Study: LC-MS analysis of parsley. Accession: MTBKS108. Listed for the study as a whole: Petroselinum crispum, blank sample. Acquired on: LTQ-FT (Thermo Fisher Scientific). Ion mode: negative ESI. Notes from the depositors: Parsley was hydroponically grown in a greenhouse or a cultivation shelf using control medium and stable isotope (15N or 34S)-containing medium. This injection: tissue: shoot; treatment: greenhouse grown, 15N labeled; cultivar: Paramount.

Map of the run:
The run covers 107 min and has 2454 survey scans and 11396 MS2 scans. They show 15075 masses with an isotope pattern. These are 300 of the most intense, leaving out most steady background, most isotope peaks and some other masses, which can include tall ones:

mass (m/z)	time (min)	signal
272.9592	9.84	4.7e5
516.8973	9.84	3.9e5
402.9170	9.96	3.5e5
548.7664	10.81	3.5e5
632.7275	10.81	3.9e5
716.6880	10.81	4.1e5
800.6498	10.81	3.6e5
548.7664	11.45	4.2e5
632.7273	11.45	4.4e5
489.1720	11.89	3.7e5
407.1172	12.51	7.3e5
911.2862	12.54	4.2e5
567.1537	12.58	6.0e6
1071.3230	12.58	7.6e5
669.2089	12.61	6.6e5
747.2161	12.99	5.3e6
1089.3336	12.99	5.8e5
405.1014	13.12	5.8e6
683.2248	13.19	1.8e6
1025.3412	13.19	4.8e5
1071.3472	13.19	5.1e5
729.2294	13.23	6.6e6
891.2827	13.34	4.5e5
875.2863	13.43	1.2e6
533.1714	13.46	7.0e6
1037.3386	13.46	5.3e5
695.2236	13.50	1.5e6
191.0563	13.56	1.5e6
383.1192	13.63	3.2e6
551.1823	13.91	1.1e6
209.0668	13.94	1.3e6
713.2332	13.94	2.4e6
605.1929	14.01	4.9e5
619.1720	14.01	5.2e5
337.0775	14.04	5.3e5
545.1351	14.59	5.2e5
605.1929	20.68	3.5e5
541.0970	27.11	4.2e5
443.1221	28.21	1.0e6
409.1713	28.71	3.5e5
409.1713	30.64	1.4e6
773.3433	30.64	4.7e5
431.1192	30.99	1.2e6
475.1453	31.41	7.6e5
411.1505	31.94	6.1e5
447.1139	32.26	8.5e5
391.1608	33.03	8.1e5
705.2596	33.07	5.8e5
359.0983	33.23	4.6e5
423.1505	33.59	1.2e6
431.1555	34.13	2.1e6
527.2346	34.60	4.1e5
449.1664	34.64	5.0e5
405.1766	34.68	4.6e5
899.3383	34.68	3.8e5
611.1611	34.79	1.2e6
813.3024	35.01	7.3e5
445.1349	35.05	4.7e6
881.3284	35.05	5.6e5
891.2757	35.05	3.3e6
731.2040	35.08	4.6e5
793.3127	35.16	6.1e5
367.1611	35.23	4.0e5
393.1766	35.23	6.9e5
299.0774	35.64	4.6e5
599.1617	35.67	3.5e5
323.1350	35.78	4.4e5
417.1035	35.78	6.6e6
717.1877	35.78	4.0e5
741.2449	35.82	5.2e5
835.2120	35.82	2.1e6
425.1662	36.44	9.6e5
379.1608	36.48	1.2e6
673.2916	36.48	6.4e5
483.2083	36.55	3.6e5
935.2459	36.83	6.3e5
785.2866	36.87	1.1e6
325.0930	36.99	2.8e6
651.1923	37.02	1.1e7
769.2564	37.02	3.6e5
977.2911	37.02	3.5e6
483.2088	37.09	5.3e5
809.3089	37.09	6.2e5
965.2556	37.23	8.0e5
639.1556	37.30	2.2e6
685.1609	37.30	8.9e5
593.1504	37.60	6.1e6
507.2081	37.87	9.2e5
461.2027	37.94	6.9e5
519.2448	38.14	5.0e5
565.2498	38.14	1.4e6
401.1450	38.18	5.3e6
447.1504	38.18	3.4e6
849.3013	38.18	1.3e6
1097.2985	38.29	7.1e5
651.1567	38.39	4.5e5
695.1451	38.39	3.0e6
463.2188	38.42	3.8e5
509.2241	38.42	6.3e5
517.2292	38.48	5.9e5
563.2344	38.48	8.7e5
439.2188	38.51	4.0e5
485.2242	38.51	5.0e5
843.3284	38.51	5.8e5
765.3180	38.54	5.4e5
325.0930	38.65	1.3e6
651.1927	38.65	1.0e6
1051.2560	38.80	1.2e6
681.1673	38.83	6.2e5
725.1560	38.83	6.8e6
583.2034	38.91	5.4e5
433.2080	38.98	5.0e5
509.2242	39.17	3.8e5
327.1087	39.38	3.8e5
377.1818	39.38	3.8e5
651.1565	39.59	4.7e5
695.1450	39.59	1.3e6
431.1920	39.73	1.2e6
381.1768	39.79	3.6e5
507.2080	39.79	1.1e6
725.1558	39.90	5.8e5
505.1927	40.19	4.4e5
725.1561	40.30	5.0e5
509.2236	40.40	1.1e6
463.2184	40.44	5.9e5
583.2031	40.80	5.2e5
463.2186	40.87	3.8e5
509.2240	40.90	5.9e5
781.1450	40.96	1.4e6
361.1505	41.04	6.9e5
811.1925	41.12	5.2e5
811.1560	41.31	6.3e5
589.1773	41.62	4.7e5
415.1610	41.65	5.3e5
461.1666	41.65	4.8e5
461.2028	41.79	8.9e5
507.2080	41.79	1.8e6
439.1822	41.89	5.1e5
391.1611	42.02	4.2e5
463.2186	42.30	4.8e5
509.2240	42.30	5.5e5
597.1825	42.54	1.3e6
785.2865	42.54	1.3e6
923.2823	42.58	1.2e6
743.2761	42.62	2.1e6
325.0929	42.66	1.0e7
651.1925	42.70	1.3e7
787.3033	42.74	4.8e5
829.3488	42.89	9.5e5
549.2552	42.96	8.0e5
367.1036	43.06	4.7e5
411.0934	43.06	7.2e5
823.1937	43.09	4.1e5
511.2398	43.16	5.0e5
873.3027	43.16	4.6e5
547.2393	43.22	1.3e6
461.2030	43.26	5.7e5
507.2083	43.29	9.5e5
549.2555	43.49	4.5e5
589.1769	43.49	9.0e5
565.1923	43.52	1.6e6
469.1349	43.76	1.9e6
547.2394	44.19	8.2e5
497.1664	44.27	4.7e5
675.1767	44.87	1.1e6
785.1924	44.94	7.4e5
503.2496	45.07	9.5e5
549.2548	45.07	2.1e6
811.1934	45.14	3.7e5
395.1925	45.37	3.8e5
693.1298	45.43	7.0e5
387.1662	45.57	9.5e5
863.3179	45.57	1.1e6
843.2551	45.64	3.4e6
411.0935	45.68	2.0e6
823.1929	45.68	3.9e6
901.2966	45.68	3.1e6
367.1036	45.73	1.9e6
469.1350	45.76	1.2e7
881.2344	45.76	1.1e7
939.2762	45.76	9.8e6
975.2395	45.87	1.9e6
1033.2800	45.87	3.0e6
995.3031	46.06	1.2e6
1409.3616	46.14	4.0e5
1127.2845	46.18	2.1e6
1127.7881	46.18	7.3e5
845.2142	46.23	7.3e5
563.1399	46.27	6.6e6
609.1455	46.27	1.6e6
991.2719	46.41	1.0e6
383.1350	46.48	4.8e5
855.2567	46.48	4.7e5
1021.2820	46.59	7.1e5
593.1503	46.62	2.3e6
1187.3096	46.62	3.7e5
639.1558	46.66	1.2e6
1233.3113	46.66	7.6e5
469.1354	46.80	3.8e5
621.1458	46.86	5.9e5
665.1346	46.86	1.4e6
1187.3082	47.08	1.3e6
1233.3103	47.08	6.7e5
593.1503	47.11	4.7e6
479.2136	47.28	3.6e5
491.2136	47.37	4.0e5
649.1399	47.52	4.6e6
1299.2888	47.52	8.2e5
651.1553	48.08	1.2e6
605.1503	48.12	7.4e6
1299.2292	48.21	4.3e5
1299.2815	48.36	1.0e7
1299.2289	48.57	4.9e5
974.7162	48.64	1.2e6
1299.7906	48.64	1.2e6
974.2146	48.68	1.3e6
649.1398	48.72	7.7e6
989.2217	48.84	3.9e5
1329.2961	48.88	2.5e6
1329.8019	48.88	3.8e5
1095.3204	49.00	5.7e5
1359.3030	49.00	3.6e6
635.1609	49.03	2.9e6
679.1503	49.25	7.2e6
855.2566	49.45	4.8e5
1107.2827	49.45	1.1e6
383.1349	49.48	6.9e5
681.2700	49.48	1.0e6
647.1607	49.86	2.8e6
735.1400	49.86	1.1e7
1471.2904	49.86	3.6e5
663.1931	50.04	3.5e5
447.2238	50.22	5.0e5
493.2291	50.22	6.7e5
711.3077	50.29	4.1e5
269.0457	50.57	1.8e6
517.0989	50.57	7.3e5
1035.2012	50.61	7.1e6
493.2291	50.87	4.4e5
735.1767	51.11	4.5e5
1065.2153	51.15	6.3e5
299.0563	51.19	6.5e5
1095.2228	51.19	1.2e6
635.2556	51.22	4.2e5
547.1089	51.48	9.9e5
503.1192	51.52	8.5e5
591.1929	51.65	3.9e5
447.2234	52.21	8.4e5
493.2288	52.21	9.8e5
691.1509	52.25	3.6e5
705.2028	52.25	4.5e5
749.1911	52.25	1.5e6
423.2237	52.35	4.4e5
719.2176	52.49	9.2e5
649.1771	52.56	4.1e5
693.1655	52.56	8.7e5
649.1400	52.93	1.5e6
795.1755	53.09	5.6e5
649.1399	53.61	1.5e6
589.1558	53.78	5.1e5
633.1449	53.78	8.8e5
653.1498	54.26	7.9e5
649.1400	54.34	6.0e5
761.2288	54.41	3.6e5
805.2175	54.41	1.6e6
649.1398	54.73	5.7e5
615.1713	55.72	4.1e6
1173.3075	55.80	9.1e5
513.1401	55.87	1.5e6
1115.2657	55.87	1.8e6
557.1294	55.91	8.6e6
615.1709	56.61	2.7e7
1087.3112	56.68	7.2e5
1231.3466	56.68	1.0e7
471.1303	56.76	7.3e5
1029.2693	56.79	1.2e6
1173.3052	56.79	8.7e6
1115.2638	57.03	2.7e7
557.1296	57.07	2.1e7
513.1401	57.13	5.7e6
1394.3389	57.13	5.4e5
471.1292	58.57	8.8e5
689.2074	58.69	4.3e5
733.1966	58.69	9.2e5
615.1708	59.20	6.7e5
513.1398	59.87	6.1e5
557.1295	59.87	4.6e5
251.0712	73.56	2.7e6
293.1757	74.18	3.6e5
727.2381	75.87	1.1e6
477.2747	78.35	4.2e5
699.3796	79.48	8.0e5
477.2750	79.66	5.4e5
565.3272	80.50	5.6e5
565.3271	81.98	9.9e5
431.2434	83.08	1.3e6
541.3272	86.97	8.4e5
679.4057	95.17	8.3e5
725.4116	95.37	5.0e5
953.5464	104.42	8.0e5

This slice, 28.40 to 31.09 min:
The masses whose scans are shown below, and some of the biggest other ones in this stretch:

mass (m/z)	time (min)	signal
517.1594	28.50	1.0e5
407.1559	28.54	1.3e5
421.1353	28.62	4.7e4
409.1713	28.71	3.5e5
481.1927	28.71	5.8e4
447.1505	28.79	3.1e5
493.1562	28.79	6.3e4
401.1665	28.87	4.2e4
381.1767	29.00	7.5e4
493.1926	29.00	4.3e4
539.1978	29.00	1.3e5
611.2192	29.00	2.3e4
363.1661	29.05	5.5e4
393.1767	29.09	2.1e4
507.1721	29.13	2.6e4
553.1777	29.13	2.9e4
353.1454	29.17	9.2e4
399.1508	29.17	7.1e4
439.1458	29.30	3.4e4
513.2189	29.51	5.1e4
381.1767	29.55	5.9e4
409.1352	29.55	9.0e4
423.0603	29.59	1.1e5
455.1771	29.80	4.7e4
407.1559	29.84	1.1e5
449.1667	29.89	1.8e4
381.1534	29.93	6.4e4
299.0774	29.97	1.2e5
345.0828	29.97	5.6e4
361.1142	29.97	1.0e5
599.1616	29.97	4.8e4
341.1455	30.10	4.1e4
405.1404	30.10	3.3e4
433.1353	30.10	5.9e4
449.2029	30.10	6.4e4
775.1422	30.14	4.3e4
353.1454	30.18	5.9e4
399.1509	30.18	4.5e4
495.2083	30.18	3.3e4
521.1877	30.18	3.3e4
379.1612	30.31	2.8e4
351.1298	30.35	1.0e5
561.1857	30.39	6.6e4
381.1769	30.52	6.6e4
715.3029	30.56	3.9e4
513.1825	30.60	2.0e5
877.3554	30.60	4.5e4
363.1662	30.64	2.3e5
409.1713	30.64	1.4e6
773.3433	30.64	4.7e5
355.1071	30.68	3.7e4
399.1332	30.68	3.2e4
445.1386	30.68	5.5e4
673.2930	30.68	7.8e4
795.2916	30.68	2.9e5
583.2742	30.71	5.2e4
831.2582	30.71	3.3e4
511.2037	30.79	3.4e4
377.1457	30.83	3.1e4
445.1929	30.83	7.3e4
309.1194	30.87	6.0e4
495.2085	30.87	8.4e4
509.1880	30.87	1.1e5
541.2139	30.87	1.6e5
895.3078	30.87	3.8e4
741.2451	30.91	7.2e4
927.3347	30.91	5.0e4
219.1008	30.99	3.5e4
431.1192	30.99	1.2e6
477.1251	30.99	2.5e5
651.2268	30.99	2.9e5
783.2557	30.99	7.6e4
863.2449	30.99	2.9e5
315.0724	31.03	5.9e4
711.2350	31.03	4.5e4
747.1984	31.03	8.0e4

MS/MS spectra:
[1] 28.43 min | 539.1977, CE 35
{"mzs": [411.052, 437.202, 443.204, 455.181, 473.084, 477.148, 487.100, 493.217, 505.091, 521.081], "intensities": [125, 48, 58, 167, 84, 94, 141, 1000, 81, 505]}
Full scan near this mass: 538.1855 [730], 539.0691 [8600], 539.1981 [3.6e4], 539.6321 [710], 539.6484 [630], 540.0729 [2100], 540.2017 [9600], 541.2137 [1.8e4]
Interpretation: Best ion formula, uncertain: C22H35O15-. This scan alone may not settle the call. Much of the strong signal is not assigned to this ion.

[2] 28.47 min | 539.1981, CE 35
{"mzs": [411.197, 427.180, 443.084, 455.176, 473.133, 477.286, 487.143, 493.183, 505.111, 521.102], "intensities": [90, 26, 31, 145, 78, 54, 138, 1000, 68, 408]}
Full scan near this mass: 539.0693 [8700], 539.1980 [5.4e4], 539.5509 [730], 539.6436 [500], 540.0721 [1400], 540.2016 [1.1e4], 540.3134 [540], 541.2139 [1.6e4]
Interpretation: Best ion formula, uncertain: C22H35O15-. This scan alone may not settle the call. Much of the strong signal is not assigned to this ion.

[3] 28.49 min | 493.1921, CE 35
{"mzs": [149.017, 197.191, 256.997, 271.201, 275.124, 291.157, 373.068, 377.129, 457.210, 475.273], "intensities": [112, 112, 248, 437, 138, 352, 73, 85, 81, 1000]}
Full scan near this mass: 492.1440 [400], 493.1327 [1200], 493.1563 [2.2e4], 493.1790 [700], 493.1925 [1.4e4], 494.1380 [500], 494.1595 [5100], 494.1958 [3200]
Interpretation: Best ion formula, uncertain: C21H33O13-. Another ion of the same compound would help confirm this. Much of the strong signal is not assigned to this ion. The spectrum may be mixed.

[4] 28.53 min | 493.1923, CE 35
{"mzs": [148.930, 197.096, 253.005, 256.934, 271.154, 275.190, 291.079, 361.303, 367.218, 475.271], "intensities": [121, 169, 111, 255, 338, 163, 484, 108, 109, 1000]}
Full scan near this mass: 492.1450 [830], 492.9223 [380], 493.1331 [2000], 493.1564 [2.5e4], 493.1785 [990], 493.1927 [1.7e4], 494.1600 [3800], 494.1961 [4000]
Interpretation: Best ion formula, uncertain: C21H33O13-. Another ion of the same compound would help confirm this. Much of the strong signal is not assigned to this ion. The spectrum may be mixed.

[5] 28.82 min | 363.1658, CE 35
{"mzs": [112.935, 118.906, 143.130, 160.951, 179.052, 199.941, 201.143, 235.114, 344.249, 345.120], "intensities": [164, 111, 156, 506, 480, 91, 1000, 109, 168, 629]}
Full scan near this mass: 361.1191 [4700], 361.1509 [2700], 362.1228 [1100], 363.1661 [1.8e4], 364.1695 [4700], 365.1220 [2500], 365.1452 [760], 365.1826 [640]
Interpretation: Best ion formula, uncertain: C16H27O9-. Another ion of the same compound would help confirm this. Much of the strong signal is not assigned to this ion.

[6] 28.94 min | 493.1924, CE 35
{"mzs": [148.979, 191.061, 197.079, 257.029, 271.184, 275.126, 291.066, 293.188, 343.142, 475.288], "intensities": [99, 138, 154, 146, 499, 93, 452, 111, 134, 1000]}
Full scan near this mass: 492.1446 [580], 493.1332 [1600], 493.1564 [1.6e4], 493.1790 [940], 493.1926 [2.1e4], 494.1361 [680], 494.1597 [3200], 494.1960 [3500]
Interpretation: Best ion formula, uncertain: C21H33O13-. Another ion of the same compound would help confirm this. Much of the strong signal is not assigned to this ion.

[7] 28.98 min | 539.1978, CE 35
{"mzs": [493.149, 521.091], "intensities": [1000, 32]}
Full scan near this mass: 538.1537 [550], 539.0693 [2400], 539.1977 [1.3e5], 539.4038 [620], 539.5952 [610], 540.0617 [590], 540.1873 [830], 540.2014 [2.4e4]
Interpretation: Best ion formula, uncertain: C22H35O15-. This scan alone may not settle the call. Much of the strong signal is not assigned to this ion.

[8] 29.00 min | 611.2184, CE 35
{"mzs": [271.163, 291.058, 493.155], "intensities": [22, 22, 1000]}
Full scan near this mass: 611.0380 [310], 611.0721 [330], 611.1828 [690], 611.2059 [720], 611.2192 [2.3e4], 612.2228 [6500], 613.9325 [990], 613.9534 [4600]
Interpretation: Tentative formulas, best first: C30H35N4O8S-, score 0.11. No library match.

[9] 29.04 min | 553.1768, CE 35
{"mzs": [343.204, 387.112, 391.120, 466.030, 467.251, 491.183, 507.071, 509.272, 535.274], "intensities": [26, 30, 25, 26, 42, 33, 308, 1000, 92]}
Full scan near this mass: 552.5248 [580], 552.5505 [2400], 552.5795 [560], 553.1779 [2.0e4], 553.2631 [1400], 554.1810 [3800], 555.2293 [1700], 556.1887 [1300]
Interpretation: Best ion formula, uncertain: C22H33O16-. Another ion of the same compound would help confirm this. Much of the strong signal is not assigned to this ion.

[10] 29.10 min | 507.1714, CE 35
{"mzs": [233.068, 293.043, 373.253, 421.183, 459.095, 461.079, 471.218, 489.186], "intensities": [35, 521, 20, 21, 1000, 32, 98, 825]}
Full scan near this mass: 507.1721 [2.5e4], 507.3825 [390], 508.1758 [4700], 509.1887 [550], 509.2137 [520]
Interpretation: Best ion formula, uncertain: C19H30F3O12-. Another ion of the same compound would help confirm this. Much of the strong signal is not assigned to this ion.

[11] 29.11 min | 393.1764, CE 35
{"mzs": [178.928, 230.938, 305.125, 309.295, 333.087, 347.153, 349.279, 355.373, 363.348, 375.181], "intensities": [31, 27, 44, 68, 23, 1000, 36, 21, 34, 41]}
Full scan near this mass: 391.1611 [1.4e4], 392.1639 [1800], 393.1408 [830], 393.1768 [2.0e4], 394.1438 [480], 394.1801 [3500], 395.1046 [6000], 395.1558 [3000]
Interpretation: Best ion formula, uncertain: C17H29O10-. This scan alone may not settle the call. Much of the strong signal is not assigned to this ion.

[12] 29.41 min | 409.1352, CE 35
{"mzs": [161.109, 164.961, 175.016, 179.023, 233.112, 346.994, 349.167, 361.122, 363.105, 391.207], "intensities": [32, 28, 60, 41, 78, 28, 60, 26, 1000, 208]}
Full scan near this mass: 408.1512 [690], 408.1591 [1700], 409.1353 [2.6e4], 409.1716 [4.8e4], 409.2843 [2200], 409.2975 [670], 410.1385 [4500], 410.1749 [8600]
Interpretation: Best ion formula, uncertain: C16H25O12-. Another ion of the same compound would help confirm this. Much of the strong signal is not assigned to this ion. The spectrum may be mixed.

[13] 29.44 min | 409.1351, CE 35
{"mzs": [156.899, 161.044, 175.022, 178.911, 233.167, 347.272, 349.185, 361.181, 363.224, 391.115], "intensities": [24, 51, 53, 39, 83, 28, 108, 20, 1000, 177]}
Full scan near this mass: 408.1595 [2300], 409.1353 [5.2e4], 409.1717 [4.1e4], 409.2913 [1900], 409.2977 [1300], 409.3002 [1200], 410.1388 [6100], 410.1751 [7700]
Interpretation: Best ion formula, uncertain: C16H25O12-. Another ion of the same compound would help confirm this. Much of the strong signal is not assigned to this ion.

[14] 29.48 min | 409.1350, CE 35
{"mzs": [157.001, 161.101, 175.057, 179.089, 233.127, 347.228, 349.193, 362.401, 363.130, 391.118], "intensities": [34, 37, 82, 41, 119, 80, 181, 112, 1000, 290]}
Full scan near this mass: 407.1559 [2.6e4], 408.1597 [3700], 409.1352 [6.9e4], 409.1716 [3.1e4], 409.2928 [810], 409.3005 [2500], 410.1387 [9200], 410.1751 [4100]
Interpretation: Best ion formula, uncertain: C16H25O12-. Another ion of the same compound would help confirm this.
Fragment ions: 363.130 C15H23O10- (loss of CH2O2)

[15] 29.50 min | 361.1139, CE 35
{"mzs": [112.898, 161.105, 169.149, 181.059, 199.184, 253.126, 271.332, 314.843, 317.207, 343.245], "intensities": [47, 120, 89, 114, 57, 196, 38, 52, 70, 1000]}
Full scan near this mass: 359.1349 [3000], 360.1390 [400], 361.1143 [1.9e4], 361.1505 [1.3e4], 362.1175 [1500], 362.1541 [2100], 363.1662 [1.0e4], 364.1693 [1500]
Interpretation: Best ion formula, uncertain: C15H21O10-. Another ion of the same compound would help confirm this. Much of the strong signal is not assigned to this ion.

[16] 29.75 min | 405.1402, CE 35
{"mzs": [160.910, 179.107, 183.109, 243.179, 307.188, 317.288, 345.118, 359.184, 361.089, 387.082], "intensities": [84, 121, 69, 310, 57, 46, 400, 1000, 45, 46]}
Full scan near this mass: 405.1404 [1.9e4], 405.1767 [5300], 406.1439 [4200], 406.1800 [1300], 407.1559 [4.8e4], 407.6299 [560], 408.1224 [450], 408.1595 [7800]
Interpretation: Best ion formula, uncertain: C17H25O11-. This scan alone may not settle the call. Much of the strong signal is not assigned to this ion.

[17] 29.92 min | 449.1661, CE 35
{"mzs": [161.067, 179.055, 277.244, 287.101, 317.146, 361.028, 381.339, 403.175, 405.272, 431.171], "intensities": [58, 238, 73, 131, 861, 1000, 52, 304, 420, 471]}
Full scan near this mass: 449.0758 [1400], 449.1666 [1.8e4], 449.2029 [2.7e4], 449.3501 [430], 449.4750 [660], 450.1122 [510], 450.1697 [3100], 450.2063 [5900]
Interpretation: Best ion formula, uncertain: C19H29O12-. This scan alone may not settle the call. Much of the strong signal is not assigned to this ion. The spectrum may be mixed.

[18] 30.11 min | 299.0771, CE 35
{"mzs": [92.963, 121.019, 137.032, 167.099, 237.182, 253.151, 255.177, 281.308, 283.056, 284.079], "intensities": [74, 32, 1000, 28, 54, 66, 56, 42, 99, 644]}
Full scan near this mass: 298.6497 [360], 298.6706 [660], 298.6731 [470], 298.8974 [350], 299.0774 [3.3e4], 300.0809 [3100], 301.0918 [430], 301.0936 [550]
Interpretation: Best ion formula, uncertain: C13H15O8-. This scan alone may not settle the call. Much of the strong signal is not assigned to this ion.

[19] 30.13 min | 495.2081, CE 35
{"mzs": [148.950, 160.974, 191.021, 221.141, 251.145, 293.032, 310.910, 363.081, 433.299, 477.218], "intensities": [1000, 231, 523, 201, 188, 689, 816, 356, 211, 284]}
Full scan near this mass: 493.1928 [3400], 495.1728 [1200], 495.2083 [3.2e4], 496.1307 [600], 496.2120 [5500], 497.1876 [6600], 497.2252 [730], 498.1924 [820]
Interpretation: Best ion formula, uncertain: C21H35O13-. Another ion of the same compound would help confirm this. Much of the strong signal is not assigned to this ion.

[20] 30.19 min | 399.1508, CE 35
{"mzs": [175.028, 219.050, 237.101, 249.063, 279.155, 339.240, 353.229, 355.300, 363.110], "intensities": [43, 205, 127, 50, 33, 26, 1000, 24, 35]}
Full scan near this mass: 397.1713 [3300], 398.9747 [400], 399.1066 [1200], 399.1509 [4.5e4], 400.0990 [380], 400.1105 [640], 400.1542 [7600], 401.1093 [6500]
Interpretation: The ion is C15H27O12-. This scan alone may not settle the call. Much of the strong signal is not assigned to this ion.

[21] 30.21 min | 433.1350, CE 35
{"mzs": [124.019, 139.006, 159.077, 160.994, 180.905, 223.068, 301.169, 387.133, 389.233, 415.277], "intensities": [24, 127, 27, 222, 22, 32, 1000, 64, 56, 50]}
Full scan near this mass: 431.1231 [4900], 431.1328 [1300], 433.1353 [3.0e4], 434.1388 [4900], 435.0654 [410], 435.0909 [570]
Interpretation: Tentative formulas, best first: C22H26ClN2O3S-, score 0.43. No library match.

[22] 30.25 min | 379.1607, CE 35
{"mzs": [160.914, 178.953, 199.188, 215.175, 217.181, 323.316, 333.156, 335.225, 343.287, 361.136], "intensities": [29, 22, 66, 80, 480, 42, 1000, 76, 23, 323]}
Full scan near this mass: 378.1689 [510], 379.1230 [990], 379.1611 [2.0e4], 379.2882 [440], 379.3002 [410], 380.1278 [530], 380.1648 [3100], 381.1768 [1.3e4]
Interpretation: The ion is C16H27O10-.
Fragment ions: 333.156 C15H25O8- (loss of CH2O2); 217.181 C12H25O3-

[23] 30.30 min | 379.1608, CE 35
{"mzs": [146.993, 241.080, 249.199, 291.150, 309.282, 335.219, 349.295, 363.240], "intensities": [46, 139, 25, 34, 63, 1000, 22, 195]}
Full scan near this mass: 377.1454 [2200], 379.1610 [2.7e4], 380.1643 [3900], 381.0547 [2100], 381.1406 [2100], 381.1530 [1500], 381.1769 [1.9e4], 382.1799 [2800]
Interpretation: The ion is C16H27O10-. This scan alone may not settle the call. Much of the strong signal is not assigned to this ion.

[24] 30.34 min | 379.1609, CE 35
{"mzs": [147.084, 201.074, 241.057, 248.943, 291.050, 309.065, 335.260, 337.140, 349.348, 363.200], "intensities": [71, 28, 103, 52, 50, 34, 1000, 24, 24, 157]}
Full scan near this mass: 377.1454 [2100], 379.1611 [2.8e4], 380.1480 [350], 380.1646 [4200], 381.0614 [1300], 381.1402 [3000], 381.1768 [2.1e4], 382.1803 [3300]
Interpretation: The ion is C16H27O10-. This scan alone may not settle the call. Much of the strong signal is not assigned to this ion.

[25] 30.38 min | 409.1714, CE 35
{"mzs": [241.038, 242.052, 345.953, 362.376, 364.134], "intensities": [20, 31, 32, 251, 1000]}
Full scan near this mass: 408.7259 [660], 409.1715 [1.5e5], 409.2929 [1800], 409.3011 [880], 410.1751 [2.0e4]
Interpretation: Best ion formula, uncertain: C17H29O11-. This scan alone may not settle the call. Much of the strong signal is not assigned to this ion.

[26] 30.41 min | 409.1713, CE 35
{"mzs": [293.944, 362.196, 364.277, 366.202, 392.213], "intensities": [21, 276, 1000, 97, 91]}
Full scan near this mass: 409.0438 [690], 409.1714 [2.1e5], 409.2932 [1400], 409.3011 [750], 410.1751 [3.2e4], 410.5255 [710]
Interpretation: Best ion formula, uncertain: C17H29O11-. This scan alone may not settle the call. Much of the strong signal is not assigned to this ion.

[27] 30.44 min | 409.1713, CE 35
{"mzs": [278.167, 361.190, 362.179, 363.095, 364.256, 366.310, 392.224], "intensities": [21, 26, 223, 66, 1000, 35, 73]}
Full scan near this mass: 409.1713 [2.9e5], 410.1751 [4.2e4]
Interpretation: Best ion formula, uncertain: C17H29O11-. This scan alone may not settle the call. Much of the strong signal is not assigned to this ion.

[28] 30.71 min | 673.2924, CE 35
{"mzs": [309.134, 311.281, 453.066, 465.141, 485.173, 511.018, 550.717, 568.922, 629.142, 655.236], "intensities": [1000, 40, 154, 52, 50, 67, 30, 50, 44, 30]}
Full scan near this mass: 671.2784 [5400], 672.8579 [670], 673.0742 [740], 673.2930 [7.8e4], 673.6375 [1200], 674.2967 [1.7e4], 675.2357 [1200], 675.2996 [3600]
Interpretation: Tentative formulas, best first: C29H45N4O14-, score 0.09. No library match.

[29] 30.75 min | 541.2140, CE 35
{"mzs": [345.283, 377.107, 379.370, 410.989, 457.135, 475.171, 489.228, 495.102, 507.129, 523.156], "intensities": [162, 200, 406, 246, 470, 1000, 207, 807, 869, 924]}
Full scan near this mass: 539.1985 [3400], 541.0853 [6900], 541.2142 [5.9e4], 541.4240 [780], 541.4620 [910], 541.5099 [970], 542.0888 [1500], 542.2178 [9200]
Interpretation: Best ion formula, uncertain: C22H37O15-. This scan alone may not settle the call. Much of the strong signal is not assigned to this ion.

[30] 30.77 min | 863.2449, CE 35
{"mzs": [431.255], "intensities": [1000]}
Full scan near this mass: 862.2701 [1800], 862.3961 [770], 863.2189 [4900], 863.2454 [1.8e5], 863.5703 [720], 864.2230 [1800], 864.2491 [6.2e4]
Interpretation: Best ion formula, uncertain: C36H47O24-. This scan alone may not settle the call.

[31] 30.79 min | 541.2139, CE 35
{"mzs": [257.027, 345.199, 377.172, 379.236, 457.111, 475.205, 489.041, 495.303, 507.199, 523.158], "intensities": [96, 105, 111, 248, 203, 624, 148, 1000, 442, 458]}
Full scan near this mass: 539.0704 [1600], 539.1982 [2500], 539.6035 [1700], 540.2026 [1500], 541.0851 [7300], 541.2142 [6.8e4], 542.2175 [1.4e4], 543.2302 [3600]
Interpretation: Best ion formula, uncertain: C22H37O15-. This scan alone may not settle the call. Much of the strong signal is not assigned to this ion.

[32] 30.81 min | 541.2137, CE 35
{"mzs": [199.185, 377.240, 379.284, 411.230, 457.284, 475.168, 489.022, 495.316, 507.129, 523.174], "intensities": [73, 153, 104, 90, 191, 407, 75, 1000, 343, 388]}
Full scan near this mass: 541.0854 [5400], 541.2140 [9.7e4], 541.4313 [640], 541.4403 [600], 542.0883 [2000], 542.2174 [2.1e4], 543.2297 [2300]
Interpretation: Best ion formula, uncertain: C22H37O15-. This scan alone may not settle the call. Much of the strong signal is not assigned to this ion.

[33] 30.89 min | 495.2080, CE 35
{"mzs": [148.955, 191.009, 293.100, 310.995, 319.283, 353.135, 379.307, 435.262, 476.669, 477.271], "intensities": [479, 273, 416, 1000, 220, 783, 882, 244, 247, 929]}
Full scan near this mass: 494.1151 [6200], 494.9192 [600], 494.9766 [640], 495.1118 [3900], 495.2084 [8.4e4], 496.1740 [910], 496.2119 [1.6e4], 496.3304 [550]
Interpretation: Best ion formula, uncertain: C21H35O13-. Another ion of the same compound would help confirm this. Much of the strong signal is not assigned to this ion.

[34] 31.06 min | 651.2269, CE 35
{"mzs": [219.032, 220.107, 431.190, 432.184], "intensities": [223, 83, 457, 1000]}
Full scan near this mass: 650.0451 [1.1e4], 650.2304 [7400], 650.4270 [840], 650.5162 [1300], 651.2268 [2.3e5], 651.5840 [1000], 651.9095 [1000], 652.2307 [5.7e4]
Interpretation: Tentative formulas, best first: C25H40N4O14P-, score 0.29. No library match.

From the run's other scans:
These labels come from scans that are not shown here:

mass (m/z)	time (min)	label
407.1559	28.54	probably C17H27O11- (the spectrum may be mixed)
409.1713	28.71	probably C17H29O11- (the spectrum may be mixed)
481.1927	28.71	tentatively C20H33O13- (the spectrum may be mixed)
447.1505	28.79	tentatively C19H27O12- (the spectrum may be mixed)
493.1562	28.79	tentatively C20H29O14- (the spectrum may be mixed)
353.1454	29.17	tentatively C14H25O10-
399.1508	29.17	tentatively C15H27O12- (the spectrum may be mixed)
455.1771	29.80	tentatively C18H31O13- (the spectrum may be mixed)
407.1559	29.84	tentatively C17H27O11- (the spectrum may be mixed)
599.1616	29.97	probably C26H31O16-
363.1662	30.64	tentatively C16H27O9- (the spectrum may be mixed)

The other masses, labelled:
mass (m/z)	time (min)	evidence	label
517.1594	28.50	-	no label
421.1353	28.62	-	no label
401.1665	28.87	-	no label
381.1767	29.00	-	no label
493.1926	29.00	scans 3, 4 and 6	tentatively C21H33O13- (the spectrum may be mixed)
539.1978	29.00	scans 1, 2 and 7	tentatively C22H35O15- (the spectrum may be mixed)
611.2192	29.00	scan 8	no label
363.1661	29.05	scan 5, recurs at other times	tentatively C16H27O9- (the spectrum may be mixed) (perhaps background, or a peak's tail)
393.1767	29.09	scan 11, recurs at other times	tentatively C17H29O10- (the spectrum may be mixed) (perhaps background, or a peak's tail)
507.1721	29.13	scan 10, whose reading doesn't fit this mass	no label
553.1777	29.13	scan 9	tentatively C22H33O16- (the spectrum may be mixed)
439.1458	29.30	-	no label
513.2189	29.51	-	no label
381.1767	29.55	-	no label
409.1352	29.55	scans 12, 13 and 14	tentatively C16H25O12- (the spectrum may be mixed)
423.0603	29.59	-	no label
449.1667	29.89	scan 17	tentatively C19H29O12- (the spectrum may be mixed)
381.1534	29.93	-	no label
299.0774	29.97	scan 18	tentatively C13H15O8- (the spectrum may be mixed)
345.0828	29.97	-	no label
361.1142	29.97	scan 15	tentatively C15H21O10- (the spectrum may be mixed)
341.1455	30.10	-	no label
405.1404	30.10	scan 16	tentatively C17H25O11- (the spectrum may be mixed)
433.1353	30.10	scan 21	no label
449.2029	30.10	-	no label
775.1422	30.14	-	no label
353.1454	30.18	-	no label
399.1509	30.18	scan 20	probably C15H27O12- (the spectrum may be mixed)
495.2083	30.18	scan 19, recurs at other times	tentatively C21H35O13- (the spectrum may be mixed) (perhaps background, or a peak's tail)
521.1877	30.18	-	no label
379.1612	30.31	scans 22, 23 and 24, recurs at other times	C16H27O10- (perhaps background, or a peak's tail)
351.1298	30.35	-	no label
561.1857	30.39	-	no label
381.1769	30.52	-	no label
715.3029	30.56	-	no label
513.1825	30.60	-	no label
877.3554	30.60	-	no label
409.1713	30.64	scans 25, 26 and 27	tentatively C17H29O11- (the spectrum may be mixed)
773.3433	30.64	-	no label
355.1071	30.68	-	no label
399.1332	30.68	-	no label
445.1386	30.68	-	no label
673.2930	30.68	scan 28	no label
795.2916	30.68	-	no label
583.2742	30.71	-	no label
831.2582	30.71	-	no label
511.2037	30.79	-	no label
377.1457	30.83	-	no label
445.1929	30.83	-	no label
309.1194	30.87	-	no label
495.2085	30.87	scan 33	tentatively C21H35O13- (the spectrum may be mixed)
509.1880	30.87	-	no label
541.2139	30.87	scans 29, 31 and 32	tentatively C22H37O15- (the spectrum may be mixed)
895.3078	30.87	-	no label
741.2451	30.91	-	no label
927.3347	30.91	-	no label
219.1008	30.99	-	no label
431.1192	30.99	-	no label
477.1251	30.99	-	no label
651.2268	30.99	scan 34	no label
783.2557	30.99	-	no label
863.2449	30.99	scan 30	tentatively C36H47O24-
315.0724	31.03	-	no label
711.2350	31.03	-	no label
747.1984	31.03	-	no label